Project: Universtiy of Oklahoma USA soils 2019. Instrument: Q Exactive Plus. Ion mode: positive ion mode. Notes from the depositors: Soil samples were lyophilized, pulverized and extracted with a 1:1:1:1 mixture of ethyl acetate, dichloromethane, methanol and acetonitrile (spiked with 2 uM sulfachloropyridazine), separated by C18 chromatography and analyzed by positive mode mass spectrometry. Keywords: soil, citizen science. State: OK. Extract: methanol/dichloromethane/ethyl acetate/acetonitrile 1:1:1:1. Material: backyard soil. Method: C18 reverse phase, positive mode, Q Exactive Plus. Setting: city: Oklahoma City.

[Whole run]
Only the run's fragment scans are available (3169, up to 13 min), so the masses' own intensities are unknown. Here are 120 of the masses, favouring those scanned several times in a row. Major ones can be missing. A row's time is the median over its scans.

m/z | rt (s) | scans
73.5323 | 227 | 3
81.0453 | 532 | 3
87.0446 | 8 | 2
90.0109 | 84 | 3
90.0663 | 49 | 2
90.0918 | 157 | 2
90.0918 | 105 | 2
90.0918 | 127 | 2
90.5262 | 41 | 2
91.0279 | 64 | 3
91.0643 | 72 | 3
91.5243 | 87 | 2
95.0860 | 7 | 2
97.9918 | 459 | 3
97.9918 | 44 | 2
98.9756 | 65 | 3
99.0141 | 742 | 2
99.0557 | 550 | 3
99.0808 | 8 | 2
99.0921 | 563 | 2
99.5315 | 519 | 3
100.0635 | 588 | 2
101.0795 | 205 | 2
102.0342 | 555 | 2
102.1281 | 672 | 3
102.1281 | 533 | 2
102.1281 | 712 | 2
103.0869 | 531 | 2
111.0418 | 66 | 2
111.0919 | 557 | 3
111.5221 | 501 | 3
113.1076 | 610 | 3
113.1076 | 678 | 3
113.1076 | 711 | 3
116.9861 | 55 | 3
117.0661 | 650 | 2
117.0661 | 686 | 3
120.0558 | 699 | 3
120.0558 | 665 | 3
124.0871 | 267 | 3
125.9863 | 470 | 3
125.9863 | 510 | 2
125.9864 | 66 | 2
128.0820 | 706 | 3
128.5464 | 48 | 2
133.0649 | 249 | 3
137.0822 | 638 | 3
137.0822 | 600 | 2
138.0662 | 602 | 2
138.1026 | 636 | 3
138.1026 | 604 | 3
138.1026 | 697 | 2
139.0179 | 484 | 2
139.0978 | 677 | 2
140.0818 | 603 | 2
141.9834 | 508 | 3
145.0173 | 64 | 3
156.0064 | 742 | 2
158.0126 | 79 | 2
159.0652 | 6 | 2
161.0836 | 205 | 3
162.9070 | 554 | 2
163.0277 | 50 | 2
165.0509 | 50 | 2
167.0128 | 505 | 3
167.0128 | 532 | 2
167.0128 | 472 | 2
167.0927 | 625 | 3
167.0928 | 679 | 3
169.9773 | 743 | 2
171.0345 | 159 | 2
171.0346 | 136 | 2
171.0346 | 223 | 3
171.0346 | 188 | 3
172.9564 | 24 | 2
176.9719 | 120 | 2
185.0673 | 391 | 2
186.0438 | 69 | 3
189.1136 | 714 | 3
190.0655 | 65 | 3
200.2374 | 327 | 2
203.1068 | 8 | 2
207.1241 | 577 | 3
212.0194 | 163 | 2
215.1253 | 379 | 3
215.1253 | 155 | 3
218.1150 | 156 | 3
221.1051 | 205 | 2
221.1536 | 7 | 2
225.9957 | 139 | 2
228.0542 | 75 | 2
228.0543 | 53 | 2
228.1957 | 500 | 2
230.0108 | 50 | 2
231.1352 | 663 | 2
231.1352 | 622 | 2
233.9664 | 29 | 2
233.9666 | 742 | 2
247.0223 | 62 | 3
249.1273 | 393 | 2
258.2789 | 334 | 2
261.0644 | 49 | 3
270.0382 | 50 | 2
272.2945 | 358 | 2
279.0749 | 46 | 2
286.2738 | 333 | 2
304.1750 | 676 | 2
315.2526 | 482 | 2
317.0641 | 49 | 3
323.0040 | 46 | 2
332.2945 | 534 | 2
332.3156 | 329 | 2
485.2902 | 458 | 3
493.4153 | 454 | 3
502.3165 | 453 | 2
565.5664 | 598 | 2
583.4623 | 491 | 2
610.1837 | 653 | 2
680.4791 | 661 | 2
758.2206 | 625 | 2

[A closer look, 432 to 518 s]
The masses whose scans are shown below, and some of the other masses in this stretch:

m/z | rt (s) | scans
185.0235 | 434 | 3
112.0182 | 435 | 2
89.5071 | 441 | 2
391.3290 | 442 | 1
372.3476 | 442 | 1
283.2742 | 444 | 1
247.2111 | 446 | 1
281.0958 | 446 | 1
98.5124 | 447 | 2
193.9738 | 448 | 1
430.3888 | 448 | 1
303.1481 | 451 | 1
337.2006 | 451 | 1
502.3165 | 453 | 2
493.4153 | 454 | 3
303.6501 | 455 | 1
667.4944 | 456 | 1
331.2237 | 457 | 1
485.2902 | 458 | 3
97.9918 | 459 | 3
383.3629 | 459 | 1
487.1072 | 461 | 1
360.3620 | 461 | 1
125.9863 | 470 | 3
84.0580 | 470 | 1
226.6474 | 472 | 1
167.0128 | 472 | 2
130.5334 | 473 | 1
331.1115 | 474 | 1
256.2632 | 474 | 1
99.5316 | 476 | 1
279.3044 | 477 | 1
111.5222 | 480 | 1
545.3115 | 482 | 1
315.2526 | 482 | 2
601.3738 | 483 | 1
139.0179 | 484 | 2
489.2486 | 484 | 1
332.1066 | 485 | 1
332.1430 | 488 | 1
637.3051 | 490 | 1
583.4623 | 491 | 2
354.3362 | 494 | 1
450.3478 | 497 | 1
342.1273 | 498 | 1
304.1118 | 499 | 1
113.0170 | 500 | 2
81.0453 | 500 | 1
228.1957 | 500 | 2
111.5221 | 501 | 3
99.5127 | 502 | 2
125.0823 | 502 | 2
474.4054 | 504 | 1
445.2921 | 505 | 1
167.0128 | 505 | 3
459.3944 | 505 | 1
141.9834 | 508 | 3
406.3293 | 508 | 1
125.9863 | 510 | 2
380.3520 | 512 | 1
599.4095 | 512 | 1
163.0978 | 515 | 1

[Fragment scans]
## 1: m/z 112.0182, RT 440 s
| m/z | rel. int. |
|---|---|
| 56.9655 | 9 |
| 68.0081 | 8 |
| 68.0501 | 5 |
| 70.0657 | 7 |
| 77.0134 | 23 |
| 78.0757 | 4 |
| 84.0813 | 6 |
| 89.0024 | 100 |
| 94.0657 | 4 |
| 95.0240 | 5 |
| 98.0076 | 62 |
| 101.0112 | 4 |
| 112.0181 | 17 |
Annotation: Not annotated.

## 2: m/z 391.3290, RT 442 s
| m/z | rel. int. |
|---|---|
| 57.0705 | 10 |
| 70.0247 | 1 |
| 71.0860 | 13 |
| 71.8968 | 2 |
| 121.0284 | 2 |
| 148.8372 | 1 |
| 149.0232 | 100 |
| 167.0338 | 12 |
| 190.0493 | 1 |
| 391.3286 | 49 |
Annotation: Small ions: 71.0860 C5H11+, 57.0705 C4H9+.

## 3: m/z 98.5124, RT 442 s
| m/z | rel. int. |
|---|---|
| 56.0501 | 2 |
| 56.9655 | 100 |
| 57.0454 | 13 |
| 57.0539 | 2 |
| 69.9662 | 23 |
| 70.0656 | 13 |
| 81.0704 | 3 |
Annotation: Unknown.

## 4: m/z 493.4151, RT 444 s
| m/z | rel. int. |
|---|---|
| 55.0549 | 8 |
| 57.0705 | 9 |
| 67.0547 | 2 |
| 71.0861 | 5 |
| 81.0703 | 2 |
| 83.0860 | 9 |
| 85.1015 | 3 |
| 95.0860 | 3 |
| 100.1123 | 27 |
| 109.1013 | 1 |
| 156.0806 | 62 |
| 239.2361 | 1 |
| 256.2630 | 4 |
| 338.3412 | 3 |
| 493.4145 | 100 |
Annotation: Ion C33H53N2O+, likely [M]+ of C33H53N2O; structure open. Likely class: Pyridines and derivatives.
Peak assignments: 55.0549 C4H7+; 57.0705 C4H9+; 71.0861 C5H11+; 83.0860 C6H11+; 85.1015 C6H13+; 95.0860 C7H11+; 100.1123 C6H14N+; 156.0806 C11H10N+; 256.2630 C16H34NO+; 338.3412 C22H44NO+; 493.4145 C33H53N2O+ (precursor)

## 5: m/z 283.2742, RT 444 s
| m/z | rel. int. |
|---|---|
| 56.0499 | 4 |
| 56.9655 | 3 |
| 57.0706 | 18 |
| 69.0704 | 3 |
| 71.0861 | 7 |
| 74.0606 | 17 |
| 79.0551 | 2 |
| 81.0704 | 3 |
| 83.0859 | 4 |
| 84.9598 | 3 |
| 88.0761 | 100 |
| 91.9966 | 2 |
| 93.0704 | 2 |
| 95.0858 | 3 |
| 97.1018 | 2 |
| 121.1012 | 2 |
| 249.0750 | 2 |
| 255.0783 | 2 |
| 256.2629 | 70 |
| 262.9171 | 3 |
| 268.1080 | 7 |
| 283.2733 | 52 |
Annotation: Ion formula probably C17H35N2O+.
Peak assignments: 57.0706 C4H9+; 71.0861 C5H11+; 74.0606 C3H8NO+; 88.0761 C4H10NO+; 256.2629 C16H34NO+ (HCN lost); 283.2733 C17H35N2O+ (precursor)

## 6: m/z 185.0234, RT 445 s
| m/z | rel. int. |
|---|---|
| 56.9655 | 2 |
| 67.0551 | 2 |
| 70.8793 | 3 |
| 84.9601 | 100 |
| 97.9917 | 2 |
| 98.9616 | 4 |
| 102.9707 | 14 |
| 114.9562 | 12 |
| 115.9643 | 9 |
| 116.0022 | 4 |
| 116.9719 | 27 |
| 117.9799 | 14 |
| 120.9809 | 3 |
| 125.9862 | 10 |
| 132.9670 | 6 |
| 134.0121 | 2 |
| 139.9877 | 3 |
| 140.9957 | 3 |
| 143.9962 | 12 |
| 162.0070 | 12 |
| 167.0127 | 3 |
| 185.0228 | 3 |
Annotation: Reads as inorganic or metal-containing ion.

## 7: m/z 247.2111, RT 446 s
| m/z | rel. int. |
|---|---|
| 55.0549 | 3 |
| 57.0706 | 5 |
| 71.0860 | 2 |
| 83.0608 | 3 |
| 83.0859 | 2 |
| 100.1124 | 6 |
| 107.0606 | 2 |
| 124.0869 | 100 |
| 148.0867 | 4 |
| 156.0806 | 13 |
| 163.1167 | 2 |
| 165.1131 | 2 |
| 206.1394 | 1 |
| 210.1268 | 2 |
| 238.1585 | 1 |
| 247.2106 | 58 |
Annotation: No annotation.

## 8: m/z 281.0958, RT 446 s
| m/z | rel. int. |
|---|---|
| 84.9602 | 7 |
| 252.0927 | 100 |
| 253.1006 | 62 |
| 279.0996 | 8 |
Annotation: Ion formula probably C21H13O+.
Candidates for C21H12O [M+H]+, with the chance of each: O=C1c2ccccc2-c2cc3ccccc3c3cccc1c23: 7%; perylene-3-carbaldehyde, O=Cc1ccc2c3cccc4cccc(c5cccc1c52)c43: 5%; none of these: 88%
Peak assignments: 252.0927 C20H12+•; 253.1006 C20H13+ (CO lost)

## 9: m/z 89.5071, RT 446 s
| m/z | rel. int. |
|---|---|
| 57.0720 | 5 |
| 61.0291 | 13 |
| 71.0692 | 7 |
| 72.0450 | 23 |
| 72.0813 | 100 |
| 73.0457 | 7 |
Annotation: No annotation.

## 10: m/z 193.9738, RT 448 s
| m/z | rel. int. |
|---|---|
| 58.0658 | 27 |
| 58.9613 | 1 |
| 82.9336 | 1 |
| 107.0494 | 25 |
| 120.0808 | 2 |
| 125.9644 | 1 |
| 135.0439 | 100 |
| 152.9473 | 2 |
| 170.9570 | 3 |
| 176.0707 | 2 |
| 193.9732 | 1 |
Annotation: Unknown.

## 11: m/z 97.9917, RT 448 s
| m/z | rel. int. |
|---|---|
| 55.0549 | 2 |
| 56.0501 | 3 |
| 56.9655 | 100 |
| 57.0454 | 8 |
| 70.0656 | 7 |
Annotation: Reads as inorganic or metal-containing ion. This scan alone may not settle the call.

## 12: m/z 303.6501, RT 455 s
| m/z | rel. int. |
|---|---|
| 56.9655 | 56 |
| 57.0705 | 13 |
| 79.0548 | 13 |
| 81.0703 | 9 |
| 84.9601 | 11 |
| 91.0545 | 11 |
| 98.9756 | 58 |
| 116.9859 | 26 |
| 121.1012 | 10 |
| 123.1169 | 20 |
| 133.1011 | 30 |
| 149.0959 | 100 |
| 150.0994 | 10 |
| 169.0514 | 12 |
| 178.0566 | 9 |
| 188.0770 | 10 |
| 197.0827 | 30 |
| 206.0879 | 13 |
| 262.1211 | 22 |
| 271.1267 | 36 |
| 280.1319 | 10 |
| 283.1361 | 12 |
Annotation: Small ions: 91.0545 C7H7+, 81.0703 C6H9+, 79.0548 C6H7+, 57.0705 C4H9+.

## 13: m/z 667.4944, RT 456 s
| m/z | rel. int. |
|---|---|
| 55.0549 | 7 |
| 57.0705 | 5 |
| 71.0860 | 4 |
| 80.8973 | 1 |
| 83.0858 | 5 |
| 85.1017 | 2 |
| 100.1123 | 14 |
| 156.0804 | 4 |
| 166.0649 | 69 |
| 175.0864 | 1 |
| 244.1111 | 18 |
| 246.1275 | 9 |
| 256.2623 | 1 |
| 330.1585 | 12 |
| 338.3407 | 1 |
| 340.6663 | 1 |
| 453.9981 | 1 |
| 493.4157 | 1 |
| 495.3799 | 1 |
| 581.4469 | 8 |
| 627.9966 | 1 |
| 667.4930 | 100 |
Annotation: Small ions: 156.0804 C11H10N+, 100.1123 C6H14N+, 83.0858 C6H11+, 71.0860 C5H11+, 57.0705 C4H9+, 55.0549 C4H7+.

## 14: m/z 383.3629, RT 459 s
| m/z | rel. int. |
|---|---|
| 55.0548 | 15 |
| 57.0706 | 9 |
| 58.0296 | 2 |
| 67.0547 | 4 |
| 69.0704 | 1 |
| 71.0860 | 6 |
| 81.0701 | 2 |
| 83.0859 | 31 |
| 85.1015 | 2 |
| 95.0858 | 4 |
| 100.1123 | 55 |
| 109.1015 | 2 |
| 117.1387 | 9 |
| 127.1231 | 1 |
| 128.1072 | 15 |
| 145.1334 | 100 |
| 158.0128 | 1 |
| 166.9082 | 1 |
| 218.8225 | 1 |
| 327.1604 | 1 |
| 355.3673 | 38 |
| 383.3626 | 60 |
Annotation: Ion C23H47N2O2+, likely [M+H]+ of C23H46N2O2; structure open.
Peak assignments: 55.0548 C4H7+; 57.0706 C4H9+; 67.0547 C5H7+; 71.0860 C5H11+; 83.0859 C6H11+; 100.1123 C6H14N+; 117.1387 C6H17N2+; 128.1072 C7H14NO+; 145.1334 C7H17N2O+; 355.3673 C22H47N2O+ (CO lost); 383.3626 C23H47N2O2+ (precursor)

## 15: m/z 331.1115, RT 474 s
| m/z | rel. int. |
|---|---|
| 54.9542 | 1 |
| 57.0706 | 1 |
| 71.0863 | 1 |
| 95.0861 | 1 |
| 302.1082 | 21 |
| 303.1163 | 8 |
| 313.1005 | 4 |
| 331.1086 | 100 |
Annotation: Tentative formulas, best first: C25H15O+, score 0.71; C17H19N2O3S+, score 0.15; C11H20N2NaO8+, score 0.14. Assuming C25H15O+: assigned product ions: 313.1005 C25H13+, 303.1163 C24H15+. Precursor loses H2O to 313.1005, CO to 303.1163.

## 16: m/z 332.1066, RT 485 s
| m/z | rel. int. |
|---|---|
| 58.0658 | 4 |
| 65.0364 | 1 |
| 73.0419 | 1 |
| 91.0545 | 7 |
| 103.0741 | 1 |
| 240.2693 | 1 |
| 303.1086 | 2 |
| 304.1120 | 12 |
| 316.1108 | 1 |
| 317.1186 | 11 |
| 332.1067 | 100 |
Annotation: Precursor loses CO to 304.1120. Small ions: 91.0545 C7H7+, 58.0658 C3H8N+. Possible markers: 91.0545 (benzyl or tropylium).

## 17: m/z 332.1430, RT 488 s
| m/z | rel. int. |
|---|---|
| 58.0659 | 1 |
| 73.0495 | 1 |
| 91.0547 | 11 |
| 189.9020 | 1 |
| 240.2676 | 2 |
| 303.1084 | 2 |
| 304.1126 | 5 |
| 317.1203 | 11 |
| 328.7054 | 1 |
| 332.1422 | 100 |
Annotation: Tentative formulas, best first: C17H22N3O2S+, score 0.55; C25H18N+, score 0.44. Top candidate: [M+H]+ of C17H21N3O2S. Assuming C17H22N3O2S+: fragment formulas: 304.1126 C15H18N3O2S+, 91.0547 C7H7+, 58.0659 C3H8N+. Precursor loses C2H4 to 304.1126.

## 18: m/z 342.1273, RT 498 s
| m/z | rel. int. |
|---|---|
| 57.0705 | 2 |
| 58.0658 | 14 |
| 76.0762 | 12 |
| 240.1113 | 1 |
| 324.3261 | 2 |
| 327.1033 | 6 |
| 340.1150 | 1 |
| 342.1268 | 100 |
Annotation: C18H20N3O2S+ fits the precursor's mass; [M+H]+ of C18H19N3O2S. Structure not assigned.
Peak assignments: 57.0705 C4H9+; 58.0658 C3H8N+; 76.0762 C3H10NO+; 327.1033 C17H17N3O2S+•; 342.1268 C18H20N3O2S+ (precursor)

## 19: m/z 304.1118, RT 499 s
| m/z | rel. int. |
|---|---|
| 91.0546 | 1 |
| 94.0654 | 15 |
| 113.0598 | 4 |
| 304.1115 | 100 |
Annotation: Ion formula probably C15H18N3O2S+.
Peak assignments: 91.0546 C7H7+; 94.0654 C6H8N+; 113.0598 C6H9O2+; 304.1115 C15H18N3O2S+ (precursor)

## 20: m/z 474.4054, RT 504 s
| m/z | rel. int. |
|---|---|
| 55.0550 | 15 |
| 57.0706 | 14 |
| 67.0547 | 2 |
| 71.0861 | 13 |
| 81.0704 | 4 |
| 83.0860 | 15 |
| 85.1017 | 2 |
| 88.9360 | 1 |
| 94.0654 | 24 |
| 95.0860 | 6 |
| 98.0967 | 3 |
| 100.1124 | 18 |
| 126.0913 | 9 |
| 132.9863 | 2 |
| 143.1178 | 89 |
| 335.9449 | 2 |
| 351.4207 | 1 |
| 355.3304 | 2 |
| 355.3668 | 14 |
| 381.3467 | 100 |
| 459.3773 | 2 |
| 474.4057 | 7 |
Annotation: Ion C29H52N3O2+, likely [M+H]+ of C29H51N3O2; structure open. Likely class: Benzene and substituted derivatives.
Candidates for C29H51N3O2 [M+H]+, with the chance of each: CCCCCCCCCCCCCCCC(=O)NCCCCCCNC(=O)Nc1ccccc1 (in silico): 16%; none of these: 84%
Peak assignments: 55.0550 C4H7+; 57.0706 C4H9+; 71.0861 C5H11+; 83.0860 C6H11+; 94.0654 C6H8N+; 95.0860 C7H11+; 100.1124 C6H14N+; 126.0913 C7H12NO+; 143.1178 C7H15N2O+; 381.3467 C23H45N2O2+ (C6H7N lost); 474.4057 C29H52N3O2+ (precursor)

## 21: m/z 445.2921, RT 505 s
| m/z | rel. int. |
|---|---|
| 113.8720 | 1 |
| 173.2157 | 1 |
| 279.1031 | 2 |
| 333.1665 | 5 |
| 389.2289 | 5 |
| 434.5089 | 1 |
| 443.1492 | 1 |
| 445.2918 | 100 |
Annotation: Ion C25H42NaO5+, likely [M+Na]+ of C25H42O5; structure open. This ion alone may not settle the call.
Peak assignments: 333.1665 C17H26NaO5+; 389.2289 C21H34NaO5+ (C4H8 lost); 445.2918 C25H42NaO5+ (precursor)

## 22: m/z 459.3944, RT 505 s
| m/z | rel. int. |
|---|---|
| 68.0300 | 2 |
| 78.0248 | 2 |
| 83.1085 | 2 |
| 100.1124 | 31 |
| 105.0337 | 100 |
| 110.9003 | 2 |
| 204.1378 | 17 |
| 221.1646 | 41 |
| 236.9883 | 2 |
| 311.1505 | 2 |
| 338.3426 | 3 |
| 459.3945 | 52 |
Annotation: Ion C29H51N2O2+, likely [M+H]+ of C29H50N2O2; structure open. Likely class: Benzene and substituted derivatives.
Candidates for C29H50N2O2 [M+H]+, with the chance of each: CCCCCCCCCCCCCCCC(=O)NCCCCCCNC(=O)c1ccccc1 (in silico): 17%; none of these: 83%
Peak assignments: 100.1124 C6H14N+; 105.0337 C7H5O+; 204.1378 C13H18NO+; 221.1646 C13H21N2O+; 459.3945 C29H51N2O2+ (precursor)

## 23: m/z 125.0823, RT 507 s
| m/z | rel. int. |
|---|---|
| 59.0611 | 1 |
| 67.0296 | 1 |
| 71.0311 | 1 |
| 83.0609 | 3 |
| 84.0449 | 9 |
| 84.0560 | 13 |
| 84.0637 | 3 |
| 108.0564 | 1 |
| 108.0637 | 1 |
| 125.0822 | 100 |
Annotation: Small ions: 84.0449 C4H6NO+, 83.0609 C4H7N2+. Possible markers: 84.0449 (glutamate or glutamine fragment).

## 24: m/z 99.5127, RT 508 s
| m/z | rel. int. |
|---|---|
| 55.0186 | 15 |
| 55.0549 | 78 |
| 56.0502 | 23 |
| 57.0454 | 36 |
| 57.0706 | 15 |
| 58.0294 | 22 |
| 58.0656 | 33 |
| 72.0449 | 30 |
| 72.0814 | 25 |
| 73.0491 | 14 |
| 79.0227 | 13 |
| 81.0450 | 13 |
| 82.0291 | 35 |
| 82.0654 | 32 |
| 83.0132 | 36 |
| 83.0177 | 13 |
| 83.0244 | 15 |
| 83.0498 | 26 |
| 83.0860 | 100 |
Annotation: Not annotated.

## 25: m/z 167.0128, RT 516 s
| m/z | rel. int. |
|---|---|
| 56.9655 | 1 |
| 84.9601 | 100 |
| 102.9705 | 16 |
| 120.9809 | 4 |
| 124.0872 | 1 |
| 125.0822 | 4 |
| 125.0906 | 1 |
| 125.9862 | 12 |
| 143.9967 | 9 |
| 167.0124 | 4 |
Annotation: Reads as inorganic or metal-containing ion.

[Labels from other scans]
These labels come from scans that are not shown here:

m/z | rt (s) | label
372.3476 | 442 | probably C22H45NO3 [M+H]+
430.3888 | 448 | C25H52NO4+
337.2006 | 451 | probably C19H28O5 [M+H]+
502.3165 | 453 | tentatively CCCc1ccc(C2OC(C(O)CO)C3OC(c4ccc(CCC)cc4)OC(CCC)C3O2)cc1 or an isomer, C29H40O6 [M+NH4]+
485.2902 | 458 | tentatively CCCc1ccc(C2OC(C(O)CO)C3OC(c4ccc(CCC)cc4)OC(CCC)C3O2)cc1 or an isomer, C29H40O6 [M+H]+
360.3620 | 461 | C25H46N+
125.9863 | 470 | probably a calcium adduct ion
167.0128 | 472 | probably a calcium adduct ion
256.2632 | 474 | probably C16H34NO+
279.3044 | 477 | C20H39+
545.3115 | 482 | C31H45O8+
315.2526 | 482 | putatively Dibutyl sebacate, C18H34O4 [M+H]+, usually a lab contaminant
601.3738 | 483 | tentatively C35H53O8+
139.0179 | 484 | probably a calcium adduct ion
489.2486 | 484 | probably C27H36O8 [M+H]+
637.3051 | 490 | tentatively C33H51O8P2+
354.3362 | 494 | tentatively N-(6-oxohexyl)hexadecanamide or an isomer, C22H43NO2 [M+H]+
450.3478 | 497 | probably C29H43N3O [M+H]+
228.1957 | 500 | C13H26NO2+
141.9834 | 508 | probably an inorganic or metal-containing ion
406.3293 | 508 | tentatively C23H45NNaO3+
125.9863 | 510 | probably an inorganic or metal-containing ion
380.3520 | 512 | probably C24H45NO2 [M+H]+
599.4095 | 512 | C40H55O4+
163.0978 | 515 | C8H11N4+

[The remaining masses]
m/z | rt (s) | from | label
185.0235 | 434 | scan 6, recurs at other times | probably an inorganic or metal-containing ion (perhaps background, or a peak's tail)
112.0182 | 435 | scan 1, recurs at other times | unlabelled (perhaps background, or a peak's tail)
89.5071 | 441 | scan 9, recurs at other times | unlabelled (perhaps background, or a peak's tail)
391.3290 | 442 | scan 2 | unlabelled
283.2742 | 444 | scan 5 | tentatively C17H35N2O+
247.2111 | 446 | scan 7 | unlabelled
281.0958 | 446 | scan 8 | tentatively C21H13O+
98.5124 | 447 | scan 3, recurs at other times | unlabelled (perhaps background, or a peak's tail)
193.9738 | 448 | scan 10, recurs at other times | unlabelled (perhaps background, or a peak's tail)
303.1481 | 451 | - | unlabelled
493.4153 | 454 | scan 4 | probably C33H53N2O [M]+
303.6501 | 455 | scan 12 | unlabelled
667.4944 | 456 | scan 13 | unlabelled
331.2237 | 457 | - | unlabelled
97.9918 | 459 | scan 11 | probably an inorganic or metal-containing ion
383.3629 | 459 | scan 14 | probably C23H46N2O2 [M+H]+
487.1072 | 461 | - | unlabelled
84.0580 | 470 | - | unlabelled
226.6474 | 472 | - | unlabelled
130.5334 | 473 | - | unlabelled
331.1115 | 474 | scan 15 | unlabelled
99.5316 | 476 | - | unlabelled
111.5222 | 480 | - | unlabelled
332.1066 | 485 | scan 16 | unlabelled
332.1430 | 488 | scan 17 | unlabelled
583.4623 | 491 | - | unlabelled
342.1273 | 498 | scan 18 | probably C18H19N3O2S [M+H]+
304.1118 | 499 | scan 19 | tentatively C15H18N3O2S+
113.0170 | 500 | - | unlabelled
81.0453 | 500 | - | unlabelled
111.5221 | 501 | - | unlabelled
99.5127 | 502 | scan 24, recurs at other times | unlabelled (perhaps background, or a peak's tail)
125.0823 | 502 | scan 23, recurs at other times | unlabelled (perhaps background, or a peak's tail)
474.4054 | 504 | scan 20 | probably C29H51N3O2 [M+H]+
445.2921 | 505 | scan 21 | probably C25H42O5 [M+Na]+
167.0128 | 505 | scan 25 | probably an inorganic or metal-containing ion
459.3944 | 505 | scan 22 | probably C29H50N2O2 [M+H]+